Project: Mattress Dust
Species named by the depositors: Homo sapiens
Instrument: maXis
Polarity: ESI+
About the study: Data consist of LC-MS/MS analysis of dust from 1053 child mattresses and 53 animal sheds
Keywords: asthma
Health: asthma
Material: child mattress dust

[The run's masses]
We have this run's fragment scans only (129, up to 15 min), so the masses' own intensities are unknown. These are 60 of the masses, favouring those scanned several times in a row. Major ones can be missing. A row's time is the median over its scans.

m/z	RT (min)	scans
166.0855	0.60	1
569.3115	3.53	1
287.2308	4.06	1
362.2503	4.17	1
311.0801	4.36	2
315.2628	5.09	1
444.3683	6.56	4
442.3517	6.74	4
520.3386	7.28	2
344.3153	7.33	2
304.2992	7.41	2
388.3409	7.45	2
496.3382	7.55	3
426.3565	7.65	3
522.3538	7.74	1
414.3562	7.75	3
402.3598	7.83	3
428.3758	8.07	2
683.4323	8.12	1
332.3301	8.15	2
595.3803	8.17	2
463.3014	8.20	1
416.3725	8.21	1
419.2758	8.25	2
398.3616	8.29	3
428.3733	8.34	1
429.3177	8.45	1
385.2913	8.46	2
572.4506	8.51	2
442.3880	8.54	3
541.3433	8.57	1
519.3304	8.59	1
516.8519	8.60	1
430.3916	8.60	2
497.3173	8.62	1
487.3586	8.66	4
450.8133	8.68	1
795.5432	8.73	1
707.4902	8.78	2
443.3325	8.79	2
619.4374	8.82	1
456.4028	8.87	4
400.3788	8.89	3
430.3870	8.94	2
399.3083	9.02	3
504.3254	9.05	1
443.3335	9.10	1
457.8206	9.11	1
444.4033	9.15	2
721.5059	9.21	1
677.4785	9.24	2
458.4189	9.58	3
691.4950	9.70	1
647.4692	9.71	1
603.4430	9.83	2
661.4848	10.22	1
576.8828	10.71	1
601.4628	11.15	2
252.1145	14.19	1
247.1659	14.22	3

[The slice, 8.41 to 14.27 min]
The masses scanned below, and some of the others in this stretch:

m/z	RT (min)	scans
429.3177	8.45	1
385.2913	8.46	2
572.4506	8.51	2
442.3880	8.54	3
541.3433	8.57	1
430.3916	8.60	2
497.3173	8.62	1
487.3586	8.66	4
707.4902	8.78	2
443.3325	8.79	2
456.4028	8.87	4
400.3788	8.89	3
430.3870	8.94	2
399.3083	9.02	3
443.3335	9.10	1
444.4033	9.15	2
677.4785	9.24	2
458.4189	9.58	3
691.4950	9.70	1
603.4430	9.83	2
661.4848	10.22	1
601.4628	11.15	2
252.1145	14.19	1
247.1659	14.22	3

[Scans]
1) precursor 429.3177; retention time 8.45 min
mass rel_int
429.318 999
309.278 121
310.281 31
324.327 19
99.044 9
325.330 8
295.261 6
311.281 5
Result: Likely Laureth-5, CCCCCCCCCCCCOCCOCCOCCOCCOCCO or a close isomer (C22H46O6, [M+Na]+). This ion alone may not settle the call. Estimated probability 0.70.
Assigned peaks:
429.318 = precursor
99.044 = C5H7O2+

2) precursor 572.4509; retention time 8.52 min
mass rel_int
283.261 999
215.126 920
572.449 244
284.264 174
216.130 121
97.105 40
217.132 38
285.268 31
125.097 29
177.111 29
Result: Ion formula probably C32H62NO7+. Estimated probability 0.67.
Ranked candidates for C32H62NO7 [M]+:
CCCCCCCCCCCCCCCC(=O)OCC[N+](C)(CCO)CCOC(=O)CCCCCCCC(=O)O (in silico) (0.14)
something else (0.86)
Assigned peaks:
572.449 = precursor
283.261 = C18H35O2+
215.126 = C11H19O4+

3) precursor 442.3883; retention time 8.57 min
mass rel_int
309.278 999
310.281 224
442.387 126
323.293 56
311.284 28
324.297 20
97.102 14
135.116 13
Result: Ranked ion formulas (unconfirmed): C26H52NO4+ 0.52. If C26H52NO4+: assigned product ions: 323.293 C21H39O2+, 309.278 C20H37O2+.

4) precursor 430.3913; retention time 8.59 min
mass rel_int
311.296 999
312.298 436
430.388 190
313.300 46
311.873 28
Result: [M]+ of C25H52NO4; a weak lead is bis(2-hydroxyethyl)-methyl-(2-octadecanoyloxyethyl)azanium, CCCCCCCCCCCCCCCCCC(=O)OCC[N+](C)(CCO)CCO or something close to it. Estimated probability 0.62.
Assigned peaks:
430.388 = precursor
311.296 = C20H39O2+

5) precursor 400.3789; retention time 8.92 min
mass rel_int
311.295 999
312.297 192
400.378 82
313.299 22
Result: [M]+ of C24H50NO3; a weak lead is 2-hydroxyethyl-dimethyl-(2-octadecanoyloxyethyl)azanium, CCCCCCCCCCCCCCCCCC(=O)OCC[N+](C)(C)CCO or something close to it. Estimated probability 0.59.
Assigned peaks:
400.378 = precursor
311.295 = C20H39O2+ (loss of C4H11NO)

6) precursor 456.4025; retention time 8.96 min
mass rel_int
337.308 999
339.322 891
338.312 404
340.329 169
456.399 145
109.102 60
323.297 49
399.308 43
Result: Ion formula probably C27H54NO4+. Estimated probability 0.67.
Ranked candidates for C27H54NO4 [M]+:
CCCCCCCCCCCCCCCCCC(CC(=O)OCC[N+](C)(C)C)OC(C)=O (in silico) (0.14)
something else (0.86)
Assigned peaks:
456.399 = precursor
339.322 = C22H43O2+
337.308 = C22H41O2+
323.297 = C21H39O2+
109.102 = C8H13+

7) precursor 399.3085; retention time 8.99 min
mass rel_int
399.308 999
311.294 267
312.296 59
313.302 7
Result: [M+Na]+ of C21H44O5; a weak lead is 2-[2-[2-(2-tridecan-7-yloxyethoxy)ethoxy]ethoxy]ethanol, CCCCCCC(CCCCCC)OCCOCCOCCOCCO or something close to it. Estimated probability 0.52. Likely class: Organooxygen compounds. This ion alone may not settle the call.
Assigned peaks:
399.308 = precursor
311.294 = C20H39O2+

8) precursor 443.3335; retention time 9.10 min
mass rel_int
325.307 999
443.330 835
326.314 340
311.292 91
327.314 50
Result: Likely formula C23H48O6 ([M+Na]+, ion C23H48NaO6+). This ion alone may not settle the call. Estimated probability 0.85.
Assigned peaks:
443.330 = precursor
325.307 = C21H41O2+
311.292 = C20H39O2+

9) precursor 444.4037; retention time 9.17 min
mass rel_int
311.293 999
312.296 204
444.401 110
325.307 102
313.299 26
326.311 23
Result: Ion formula probably C26H54NO4+. Estimated probability 0.68.
Ranked candidates for C26H54NO4 [M]+:
CCCCCCCCCCCCCCCCCC(=O)OCC[N+](C)(C)CCOCCO (in silico) (0.11)
something else (0.89)
Assigned peaks:
444.401 = precursor
325.307 = C21H41O2+
311.293 = C20H39O2+

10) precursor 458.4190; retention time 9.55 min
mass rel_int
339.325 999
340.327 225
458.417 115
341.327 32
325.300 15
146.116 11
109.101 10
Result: Ranked ion formulas (unconfirmed): C27H56NO4+ 0.48.

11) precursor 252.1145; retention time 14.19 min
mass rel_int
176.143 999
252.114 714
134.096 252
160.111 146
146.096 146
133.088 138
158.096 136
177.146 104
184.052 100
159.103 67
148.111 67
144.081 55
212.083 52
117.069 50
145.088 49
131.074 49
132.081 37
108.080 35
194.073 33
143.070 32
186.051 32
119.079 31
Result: Ranked ion formulas (unconfirmed): C14H19ClNO+ 0.35.

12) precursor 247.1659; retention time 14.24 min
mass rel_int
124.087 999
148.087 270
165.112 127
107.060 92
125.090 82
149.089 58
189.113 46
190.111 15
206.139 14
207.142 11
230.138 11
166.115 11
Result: Ion formula probably C12H19N6+. Estimated probability 0.74.
Assigned peaks:
189.113 = C10H13N4+ (loss of C2H6N2)
165.112 = C8H13N4+ (loss of C4H6N2)
148.087 = C8H10N3+ (loss of C4H9N3)
124.087 = C6H10N3+
107.060 = C6H7N2+

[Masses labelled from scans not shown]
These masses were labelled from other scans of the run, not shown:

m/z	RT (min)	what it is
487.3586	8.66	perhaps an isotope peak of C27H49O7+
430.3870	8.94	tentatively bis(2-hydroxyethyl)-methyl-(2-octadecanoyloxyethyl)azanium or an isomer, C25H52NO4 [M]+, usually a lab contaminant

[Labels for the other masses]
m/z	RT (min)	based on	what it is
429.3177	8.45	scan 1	likely Laureth-5 or an isomer, C22H46O6 [M+Na]+, usually a lab contaminant
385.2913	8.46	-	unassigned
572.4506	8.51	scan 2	tentatively C32H62NO7+
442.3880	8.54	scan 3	unassigned
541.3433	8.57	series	probably an ethoxylated polymer, in a series with steps of C2H4O
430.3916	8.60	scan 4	tentatively bis(2-hydroxyethyl)-methyl-(2-octadecanoyloxyethyl)azanium or an isomer, C25H52NO4 [M]+, usually a lab contaminant
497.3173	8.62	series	probably an ethoxylated polymer, in a series with steps of C2H4O
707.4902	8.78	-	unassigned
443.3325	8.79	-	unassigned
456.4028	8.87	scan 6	tentatively C27H54NO4+
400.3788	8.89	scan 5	tentatively 2-hydroxyethyl-dimethyl-(2-octadecanoyloxyethyl)azanium or an isomer, C24H50NO3 [M]+, usually a lab contaminant
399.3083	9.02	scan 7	tentatively 2-[2-[2-(2-tridecan-7-yloxyethoxy)ethoxy]ethoxy]ethanol or an isomer, C21H44O5 [M+Na]+, usually a lab contaminant
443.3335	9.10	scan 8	probably C23H48O6 [M+Na]+
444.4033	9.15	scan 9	tentatively C26H54NO4+
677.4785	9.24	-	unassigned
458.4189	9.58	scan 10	unassigned
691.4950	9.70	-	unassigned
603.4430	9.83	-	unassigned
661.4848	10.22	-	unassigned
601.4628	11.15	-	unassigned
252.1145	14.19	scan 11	unassigned
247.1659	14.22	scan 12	tentatively C12H19N6+